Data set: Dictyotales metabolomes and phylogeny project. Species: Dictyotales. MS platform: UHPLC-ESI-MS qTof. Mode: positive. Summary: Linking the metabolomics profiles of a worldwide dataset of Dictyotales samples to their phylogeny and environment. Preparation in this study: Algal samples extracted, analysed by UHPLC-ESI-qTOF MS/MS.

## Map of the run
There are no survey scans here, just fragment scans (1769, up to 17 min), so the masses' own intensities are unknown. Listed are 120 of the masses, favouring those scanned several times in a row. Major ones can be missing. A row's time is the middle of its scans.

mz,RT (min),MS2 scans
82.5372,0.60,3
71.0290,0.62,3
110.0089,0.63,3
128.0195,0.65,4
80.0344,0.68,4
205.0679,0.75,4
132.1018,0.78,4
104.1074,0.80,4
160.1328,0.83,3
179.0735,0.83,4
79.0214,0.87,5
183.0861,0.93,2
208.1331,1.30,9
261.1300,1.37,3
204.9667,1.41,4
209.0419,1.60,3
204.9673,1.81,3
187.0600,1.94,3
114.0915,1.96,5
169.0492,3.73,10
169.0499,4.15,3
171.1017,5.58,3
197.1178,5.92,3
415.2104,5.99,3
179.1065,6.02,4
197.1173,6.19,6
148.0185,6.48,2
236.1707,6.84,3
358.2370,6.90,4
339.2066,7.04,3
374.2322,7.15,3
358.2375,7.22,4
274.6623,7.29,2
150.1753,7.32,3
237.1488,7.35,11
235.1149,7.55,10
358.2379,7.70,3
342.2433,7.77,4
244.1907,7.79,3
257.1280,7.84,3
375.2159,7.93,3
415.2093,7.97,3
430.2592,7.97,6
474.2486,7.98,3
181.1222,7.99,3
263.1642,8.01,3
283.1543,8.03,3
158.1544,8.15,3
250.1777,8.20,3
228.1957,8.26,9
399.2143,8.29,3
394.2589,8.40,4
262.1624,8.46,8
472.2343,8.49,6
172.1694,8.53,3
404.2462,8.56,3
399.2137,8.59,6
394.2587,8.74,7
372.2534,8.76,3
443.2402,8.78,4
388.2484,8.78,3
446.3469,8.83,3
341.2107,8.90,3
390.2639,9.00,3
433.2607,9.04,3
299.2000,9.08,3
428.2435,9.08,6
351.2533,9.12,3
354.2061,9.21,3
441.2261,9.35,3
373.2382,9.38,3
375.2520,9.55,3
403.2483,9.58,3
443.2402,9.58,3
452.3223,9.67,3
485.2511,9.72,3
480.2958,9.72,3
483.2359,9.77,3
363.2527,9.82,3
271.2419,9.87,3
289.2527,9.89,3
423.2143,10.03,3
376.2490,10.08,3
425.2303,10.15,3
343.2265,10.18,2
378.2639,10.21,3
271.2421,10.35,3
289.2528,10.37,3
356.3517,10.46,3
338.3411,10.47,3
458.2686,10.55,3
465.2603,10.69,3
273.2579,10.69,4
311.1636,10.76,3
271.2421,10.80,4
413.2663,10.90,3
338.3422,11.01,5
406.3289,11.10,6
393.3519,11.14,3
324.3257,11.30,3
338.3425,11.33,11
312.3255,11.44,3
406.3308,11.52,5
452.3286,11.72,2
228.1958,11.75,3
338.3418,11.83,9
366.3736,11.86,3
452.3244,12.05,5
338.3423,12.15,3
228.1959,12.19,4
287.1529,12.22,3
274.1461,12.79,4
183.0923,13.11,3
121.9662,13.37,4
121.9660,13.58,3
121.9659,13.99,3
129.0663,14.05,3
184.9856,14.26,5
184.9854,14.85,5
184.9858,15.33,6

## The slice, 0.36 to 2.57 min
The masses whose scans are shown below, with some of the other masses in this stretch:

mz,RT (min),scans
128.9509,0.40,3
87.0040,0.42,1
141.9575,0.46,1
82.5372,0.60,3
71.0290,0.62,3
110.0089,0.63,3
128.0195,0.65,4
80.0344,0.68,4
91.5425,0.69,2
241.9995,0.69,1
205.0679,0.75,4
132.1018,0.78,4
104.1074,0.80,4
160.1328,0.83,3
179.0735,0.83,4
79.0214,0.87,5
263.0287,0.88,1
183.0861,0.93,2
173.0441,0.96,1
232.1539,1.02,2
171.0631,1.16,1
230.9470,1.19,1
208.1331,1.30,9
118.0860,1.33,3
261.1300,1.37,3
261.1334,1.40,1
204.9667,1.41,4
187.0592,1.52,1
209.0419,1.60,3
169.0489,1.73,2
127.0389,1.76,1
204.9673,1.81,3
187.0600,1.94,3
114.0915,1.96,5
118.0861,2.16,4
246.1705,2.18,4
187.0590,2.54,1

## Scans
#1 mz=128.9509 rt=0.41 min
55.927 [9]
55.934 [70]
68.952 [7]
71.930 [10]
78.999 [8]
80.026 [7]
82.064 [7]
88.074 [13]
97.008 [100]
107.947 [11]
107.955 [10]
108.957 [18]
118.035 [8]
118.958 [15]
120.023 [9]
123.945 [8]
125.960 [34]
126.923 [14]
Tentative composition C2H3Cl2O2+. This scan alone may not settle the call. Some main peaks are unassigned, so the spectrum may be mixed.

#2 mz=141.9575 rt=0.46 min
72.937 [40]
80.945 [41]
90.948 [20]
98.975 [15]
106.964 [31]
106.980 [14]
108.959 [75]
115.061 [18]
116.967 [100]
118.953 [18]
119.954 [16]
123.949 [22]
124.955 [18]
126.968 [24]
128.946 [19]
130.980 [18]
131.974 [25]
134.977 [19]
Reads as inorganic or metal-containing ion.

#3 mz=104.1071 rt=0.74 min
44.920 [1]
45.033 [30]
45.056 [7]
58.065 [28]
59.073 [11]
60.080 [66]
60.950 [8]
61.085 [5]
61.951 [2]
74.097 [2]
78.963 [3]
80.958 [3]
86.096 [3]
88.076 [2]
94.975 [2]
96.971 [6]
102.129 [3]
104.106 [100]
C5H14NO, seen as [M]+. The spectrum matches Choline, C[N+](C)(C)CCO (MSI level 2). Compound class: Organonitrogen compounds.
Peaks: 45.033: C2H5O+ (loss of C3H9N) | 58.065: C3H8N+ dimethyliminium | 60.080: C3H10N+ protonated trimethylamine | 104.106: C5H14NO+ precursor

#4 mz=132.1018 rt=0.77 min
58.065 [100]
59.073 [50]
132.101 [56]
C6H14NO2+; most likely C6H13NO2 as [M+H]+. No structure assigned.
Peaks: 58.065: C3H8N+ (loss of C3H6O2) | 132.101: C6H14NO2+ precursor

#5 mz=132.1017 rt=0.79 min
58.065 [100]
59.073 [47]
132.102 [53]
C6H14NO2+; most likely C6H13NO2 as [M+H]+. No structure assigned.
Peaks: 58.065: C3H8N+ (loss of C3H6O2) | 132.102: C6H14NO2+ precursor

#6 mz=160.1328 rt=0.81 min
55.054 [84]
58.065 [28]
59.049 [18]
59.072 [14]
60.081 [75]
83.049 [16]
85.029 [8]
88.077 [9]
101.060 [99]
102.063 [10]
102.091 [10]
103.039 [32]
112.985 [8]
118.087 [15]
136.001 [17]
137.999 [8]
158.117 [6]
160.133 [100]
[M]+ of C8H18NO2; best candidate, uncertain: (2-hydroxy-4-oxopentyl)-trimethylazanium, CC(=O)CC(O)C[N+](C)(C)C. Likely class: Organonitrogen compounds.
Peaks: 55.054: C4H7+ | 58.065: C3H8N+ | 59.049: C3H7O+ | 60.081: C3H10N+ | 83.049: C5H7O+ | 85.029: C4H5O2+ | 88.077: C4H10NO+ (loss of C4H8O) | 101.060: C5H9O2+ (loss of C3H9N) | 102.091: C5H12NO+ (loss of C3H6O) | 118.087: C5H12NO2+ (loss of C3H6) | 160.133: C8H18NO2+ precursor
Possible structures (probability): (2-hydroxy-4-oxopentyl)-trimethylazanium, CC(=O)CC(O)C[N+](C)(C)C as [M]+ 0.53 | 4-aminovaleric acid betaine, CC(CCC(=O)[O-])[N+](C)(C)C as [M+H]+ 0.04 | other 0.43

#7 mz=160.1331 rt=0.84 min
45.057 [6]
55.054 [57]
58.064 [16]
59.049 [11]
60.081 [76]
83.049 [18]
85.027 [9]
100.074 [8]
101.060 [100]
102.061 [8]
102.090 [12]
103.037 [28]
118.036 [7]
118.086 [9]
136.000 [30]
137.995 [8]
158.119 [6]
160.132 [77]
Ion formula C8H18NO2+; adduct and structure open.
Peaks: 55.054: C4H7+ | 58.064: C3H8N+ | 59.049: C3H7O+ | 60.081: C3H10N+ | 83.049: C5H7O+ | 101.060: C5H9O2+ (loss of C3H9N) | 118.086: C5H12NO2+ (loss of C3H6) | 160.132: C8H18NO2+ precursor

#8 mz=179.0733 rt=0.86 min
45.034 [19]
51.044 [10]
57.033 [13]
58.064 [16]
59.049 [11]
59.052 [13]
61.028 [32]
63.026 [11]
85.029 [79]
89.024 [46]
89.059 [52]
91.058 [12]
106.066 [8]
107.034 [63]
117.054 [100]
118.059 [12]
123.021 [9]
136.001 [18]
C7H15O3S+; most likely C7H14O3S as [M+H]+. No structure assigned.

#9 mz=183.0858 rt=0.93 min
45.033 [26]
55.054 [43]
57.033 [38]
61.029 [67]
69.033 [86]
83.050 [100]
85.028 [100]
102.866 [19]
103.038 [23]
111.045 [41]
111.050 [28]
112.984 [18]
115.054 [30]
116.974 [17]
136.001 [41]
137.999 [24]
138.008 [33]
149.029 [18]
C6H15O6+; most likely C6H14O6 as [M+H]+. No structure assigned.
Peaks: 45.033: C2H5O+ | 55.054: C4H7+ | 57.033: C3H5O+ | 61.029: C2H5O2+ | 69.033: C4H5O+ | 83.050: C5H7O+ | 85.028: C4H5O2+ | 103.038: C4H7O3+
Possible structures for C6H14O6 [M+H]+ (probability): Mannitol, OCC(O)C(O)C(O)C(O)CO 0.22 | 3-[(1S)-1,2-dihydroxyethoxy]butane-1,2,4-triol, OCC(O)OC(CO)C(O)CO 0.04 | other 0.74

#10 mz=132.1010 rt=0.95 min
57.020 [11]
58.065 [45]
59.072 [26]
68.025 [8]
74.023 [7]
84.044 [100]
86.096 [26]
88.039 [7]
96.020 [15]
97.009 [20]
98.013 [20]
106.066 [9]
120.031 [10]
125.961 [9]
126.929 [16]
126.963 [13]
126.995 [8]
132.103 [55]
Tentative composition C6H14NO2+.
Peaks: 58.065: C3H8N+ (loss of C3H6O2) | 74.023: C2H4NO2+ (loss of C4H10) | 84.044: C4H6NO+ | 86.096: C5H12N+ (loss of CH2O2) | 88.039: C3H6NO2+ (loss of C3H8) | 132.103: C6H14NO2+ precursor

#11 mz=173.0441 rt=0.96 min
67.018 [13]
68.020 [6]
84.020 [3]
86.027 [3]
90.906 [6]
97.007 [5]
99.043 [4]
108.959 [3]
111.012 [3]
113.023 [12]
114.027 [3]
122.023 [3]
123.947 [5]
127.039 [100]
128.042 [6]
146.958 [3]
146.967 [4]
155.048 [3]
C7H9O5+; most likely C7H8O5 as [M+H]+. No structure assigned.
Peaks: 67.018: C4H3O+ | 99.043: C5H7O2+ (loss of C2H2O3) | 113.023: C5H5O3+ (loss of C2H4O2) | 127.039: C6H7O3+ (loss of CH2O2)

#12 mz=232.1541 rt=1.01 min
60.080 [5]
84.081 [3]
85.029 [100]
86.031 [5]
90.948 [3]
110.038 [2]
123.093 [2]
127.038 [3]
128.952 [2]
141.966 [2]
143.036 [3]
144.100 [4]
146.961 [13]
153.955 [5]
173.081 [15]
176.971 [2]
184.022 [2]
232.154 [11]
Level 3: CAR 4:0 | C11H21NO4 | [M+H]+. Branching and the place of the chain on the backbone are not determined.
Peaks: 60.080: C3H10N+ | 85.029: C4H5O2+ | 173.081: C8H13O4+ (loss of C3H9N) | 232.154: C11H22NO4+ precursor

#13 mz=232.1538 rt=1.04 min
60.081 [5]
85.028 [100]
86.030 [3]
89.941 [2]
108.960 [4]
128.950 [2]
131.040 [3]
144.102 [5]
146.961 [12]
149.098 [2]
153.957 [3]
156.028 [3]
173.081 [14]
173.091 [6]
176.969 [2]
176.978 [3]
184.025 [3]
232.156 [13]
Fragments are those of a acylcarnitine. Mass fits CAR 4:0, C11H21NO4, as [M+H]+. Branching and the place of the chain on the backbone are not determined.
Peaks: 60.081: C3H10N+ | 85.028: C4H5O2+ | 144.102: C7H14NO2+ (loss of C4H8O2) | 173.081: C8H13O4+ (loss of C3H9N) | 232.156: C11H22NO4+ precursor

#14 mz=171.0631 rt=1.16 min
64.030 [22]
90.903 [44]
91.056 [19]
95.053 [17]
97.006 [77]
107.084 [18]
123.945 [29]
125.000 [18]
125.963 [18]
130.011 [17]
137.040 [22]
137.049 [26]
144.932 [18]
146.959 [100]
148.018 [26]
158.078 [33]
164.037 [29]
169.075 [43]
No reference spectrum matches. Formula: undetermined.

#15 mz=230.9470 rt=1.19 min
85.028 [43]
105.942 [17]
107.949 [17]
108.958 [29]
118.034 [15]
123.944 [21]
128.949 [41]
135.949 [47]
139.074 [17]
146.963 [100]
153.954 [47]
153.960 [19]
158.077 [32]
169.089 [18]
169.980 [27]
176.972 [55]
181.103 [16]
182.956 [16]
Reads as inorganic or metal-containing ion.

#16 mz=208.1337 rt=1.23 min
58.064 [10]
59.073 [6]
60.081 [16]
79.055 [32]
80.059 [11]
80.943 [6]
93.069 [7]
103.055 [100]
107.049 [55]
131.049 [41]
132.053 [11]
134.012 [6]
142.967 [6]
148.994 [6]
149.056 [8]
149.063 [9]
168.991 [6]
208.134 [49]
C12H17NO2, [M+H]+: Phenylalanine betaine or an isomer (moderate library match). C[N+](C)(C)C(Cc1ccccc1)C(=O)[O-]. Compound class: Carboxylic acids and derivatives.
Peaks: 58.064: C3H8N+ | 60.081: C3H10N+ | 79.055: C6H7+ | 103.055: C8H7+ | 107.049: C7H7O+ | 131.049: C9H7O+ | 208.134: C12H18NO2+ precursor

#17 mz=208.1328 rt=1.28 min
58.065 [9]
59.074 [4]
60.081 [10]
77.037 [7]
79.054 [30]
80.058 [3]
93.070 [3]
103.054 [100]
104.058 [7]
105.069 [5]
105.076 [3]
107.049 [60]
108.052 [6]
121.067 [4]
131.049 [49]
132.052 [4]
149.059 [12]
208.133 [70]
Level 3: C12H17NO2 | [M+H]+ | Phenylalanine betaine or isomer | C[N+](C)(C)C(Cc1ccccc1)C(=O)[O-].
Peaks: 58.065: C3H8N+ | 60.081: C3H10N+ | 79.054: C6H7+ | 103.054: C8H7+ | 107.049: C7H7O+ | 131.049: C9H7O+ | 208.133: C12H18NO2+ precursor

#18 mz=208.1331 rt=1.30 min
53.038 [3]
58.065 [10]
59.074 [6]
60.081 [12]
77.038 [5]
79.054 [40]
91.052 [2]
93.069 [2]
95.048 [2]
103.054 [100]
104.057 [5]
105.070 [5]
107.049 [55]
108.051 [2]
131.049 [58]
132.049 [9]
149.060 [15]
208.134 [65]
Formula C12H17NO2, ion [M+H]+. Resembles Phenylalanine betaine (C[N+](C)(C)C(Cc1ccccc1)C(=O)[O-]) but not peak for peak; possibly an isomer.
Peaks: 58.065: C3H8N+ | 60.081: C3H10N+ | 77.038: C6H5+ | 79.054: C6H7+ | 103.054: C8H7+ | 107.049: C7H7O+ | 131.049: C9H7O+ | 208.134: C12H18NO2+ precursor

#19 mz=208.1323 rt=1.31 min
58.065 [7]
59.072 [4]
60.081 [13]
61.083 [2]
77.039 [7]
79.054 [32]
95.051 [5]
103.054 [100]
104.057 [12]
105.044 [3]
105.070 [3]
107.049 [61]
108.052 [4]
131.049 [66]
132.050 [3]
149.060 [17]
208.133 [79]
[M+H]+ of C12H17NO2. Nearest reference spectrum Phenylalanine betaine, C[N+](C)(C)C(Cc1ccccc1)C(=O)[O-]; the fit is partial, so an isomer is as likely. Class: Organic acids and derivatives / Carboxylic acids and derivatives.
Peaks: 58.065: C3H8N+ | 60.081: C3H10N+ | 77.039: C6H5+ | 79.054: C6H7+ | 103.054: C8H7+ | 107.049: C7H7O+ | 131.049: C9H7O+ | 208.133: C12H18NO2+ precursor

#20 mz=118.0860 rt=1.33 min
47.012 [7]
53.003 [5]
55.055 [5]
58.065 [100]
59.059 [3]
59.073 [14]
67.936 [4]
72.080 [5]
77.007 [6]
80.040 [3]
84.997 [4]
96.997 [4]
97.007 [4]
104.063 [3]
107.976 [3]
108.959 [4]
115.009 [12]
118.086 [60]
Ion formula C5H12NO2+; adduct and structure open. Likely class: Carboxylic acids and derivatives.
Peaks: 47.012: CH3O2+ (loss of C4H9N) | 55.055: C4H7+ (loss of CH5NO2) | 58.065: C3H8N+ (loss of C2H4O2) | 72.080: C4H10N+ (loss of CH2O2) | 118.086: C5H12NO2+ precursor

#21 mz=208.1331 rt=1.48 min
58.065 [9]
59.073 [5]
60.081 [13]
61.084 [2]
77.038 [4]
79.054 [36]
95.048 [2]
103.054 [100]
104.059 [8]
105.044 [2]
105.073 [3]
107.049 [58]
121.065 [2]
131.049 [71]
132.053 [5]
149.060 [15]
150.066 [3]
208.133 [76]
[M+H]+ of C12H17NO2. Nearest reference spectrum Phenylalanine betaine, C[N+](C)(C)C(Cc1ccccc1)C(=O)[O-]; the fit is partial, so an isomer is as likely. Class: Organic acids and derivatives > Carboxylic acids and derivatives.
Peaks: 58.065: C3H8N+ | 60.081: C3H10N+ | 77.038: C6H5+ | 79.054: C6H7+ | 103.054: C8H7+ | 107.049: C7H7O+ | 131.049: C9H7O+ | 208.133: C12H18NO2+ precursor

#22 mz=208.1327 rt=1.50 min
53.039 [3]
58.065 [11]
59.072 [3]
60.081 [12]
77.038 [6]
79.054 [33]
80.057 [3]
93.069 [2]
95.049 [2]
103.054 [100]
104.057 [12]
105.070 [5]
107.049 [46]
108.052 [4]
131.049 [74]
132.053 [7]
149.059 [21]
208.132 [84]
C12H17NO2, [M+H]+: Phenylalanine betaine or an isomer (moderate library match). C[N+](C)(C)C(Cc1ccccc1)C(=O)[O-].
Peaks: 58.065: C3H8N+ | 60.081: C3H10N+ | 77.038: C6H5+ | 79.054: C6H7+ | 103.054: C8H7+ | 107.049: C7H7O+ | 131.049: C9H7O+ | 208.132: C12H18NO2+ precursor

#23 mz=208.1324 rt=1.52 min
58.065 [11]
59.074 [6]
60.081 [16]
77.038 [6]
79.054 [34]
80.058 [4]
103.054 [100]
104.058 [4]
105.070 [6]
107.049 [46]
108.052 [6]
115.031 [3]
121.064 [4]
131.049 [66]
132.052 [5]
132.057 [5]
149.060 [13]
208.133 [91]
Tentative: Phenylalanine betaine (C12H17NO2, [M+H]+), C[N+](C)(C)C(Cc1ccccc1)C(=O)[O-], or a close isomer.
Peaks: 58.065: C3H8N+ | 60.081: C3H10N+ | 77.038: C6H5+ | 79.054: C6H7+ | 103.054: C8H7+ | 107.049: C7H7O+ | 131.049: C9H7O+ | 208.133: C12H18NO2+ precursor

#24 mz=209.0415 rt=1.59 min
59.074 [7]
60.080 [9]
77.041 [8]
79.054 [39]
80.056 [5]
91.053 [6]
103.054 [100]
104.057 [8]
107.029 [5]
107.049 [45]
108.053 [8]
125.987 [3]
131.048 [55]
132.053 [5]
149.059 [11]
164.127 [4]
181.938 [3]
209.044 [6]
C8H10NaO5+; most likely C8H10O5 as [M+Na]+. No structure assigned. This ion alone may not settle the call.
Peaks: 79.054: C6H7+ | 91.053: C7H7+ | 107.049: C7H7O+ | 209.044: C8H10NaO5+ precursor

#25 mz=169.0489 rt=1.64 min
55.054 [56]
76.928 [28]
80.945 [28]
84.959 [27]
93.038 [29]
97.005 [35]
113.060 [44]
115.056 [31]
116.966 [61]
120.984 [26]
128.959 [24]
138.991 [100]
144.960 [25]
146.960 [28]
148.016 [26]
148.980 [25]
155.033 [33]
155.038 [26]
Tentative composition C8H9O4+. Some main peaks are unassigned, so the spectrum may be mixed.

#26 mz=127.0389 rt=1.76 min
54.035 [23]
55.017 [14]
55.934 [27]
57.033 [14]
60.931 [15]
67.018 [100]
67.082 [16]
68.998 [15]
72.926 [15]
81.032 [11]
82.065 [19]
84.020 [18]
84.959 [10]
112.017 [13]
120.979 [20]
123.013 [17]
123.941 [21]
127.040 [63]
Ion formula C6H7O3+; adduct and structure open.

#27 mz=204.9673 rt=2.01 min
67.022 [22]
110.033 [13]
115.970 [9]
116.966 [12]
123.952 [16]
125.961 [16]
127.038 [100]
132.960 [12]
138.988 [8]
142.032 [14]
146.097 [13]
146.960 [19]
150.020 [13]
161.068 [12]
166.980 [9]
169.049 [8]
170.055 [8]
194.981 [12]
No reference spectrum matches. Formula: undetermined.

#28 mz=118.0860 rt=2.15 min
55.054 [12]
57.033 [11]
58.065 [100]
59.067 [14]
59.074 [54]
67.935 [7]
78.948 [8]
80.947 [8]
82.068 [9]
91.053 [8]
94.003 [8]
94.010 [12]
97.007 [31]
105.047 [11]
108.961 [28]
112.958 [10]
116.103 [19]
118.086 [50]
Ion formula C5H12NO2+; adduct and structure open.
Peaks: 55.054: C4H7+ (loss of CH5NO2) | 57.033: C3H5O+ (loss of C2H7NO) | 58.065: C3H8N+ (loss of C2H4O2) | 118.086: C5H12NO2+ precursor

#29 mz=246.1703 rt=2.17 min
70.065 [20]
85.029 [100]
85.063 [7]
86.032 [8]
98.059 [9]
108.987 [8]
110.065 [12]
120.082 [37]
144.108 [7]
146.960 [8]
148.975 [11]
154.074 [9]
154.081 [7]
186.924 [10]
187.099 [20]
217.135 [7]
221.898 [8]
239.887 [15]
Ion formula C12H24NO4+; adduct and structure open.
Peaks: 70.065: C4H8N+ | 85.029: C4H5O2+ | 98.059: C5H8NO+

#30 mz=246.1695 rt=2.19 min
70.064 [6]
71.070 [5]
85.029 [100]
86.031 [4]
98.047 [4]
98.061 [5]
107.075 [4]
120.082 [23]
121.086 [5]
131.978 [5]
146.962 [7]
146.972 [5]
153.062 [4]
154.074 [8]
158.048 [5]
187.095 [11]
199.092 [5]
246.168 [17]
Ion formula C12H24NO4+; adduct and structure open.
Peaks: 85.029: C4H5O2+ | 120.082: C8H10N+ | 187.095: C9H15O4+ (loss of C3H9N) | 246.168: C12H24NO4+ precursor

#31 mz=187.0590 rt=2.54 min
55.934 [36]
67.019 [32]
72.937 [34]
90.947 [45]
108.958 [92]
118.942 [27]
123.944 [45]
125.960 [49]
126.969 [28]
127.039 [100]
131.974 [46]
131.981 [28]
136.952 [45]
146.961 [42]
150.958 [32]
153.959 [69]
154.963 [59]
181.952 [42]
Tentative composition C8H11O5+. This scan alone may not settle the call. Some main peaks are unassigned, so the spectrum may be mixed.

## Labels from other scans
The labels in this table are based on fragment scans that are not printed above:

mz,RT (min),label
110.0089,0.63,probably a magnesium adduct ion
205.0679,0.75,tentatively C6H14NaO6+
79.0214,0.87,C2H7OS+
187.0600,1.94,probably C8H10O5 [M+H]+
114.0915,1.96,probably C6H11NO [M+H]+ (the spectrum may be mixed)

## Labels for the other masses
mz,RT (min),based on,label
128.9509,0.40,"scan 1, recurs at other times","tentatively C2H3Cl2O2+ (the spectrum may be mixed) (perhaps background, or a peak's tail)"
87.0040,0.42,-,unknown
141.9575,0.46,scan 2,probably an inorganic or metal-containing ion
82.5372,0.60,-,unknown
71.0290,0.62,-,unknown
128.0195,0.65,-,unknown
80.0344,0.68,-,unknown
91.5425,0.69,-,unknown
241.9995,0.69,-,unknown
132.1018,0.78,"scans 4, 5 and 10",probably C6H13NO2 [M+H]+
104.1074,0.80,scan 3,"putatively Choline, C5H14NO [M]+"
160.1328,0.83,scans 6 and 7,"tentatively (2-hydroxy-4-oxopentyl)-trimethylazanium, C8H18NO2 [M]+"
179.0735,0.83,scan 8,probably C7H14O3S [M+H]+
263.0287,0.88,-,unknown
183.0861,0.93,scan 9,probably C6H14O6 [M+H]+
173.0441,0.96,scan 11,probably C7H8O5 [M+H]+
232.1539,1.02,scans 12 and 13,"CAR 4:0, C11H21NO4 [M+H]+"
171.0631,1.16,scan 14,unknown
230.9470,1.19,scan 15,probably an inorganic or metal-containing ion
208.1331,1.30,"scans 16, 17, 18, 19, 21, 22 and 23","tentatively Phenylalanine betaine or an isomer, C12H17NO2 [M+H]+"
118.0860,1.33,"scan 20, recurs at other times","C5H12NO2+ (perhaps background, or a peak's tail)"
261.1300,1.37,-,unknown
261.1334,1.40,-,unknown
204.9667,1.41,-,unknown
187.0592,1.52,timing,probably [M+H]+ of the molecule that gives 209.0419 (C8H10O5)
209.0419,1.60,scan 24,probably C8H10O5 [M+Na]+
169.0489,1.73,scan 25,tentatively C8H9O4+ (the spectrum may be mixed)
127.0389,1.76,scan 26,probably C6H7O3+
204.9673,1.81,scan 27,unknown
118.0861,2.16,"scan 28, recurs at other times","C5H12NO2+ (perhaps background, or a peak's tail)"
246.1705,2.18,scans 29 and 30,C12H24NO4+
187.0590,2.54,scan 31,tentatively C8H11O5+ (the spectrum may be mixed)

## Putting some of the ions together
- At 1.60 min, 2 masses probably come from one molecule, C8H10O5: 209.0419 [M+Na]+ and 187.0592 [M+H]+.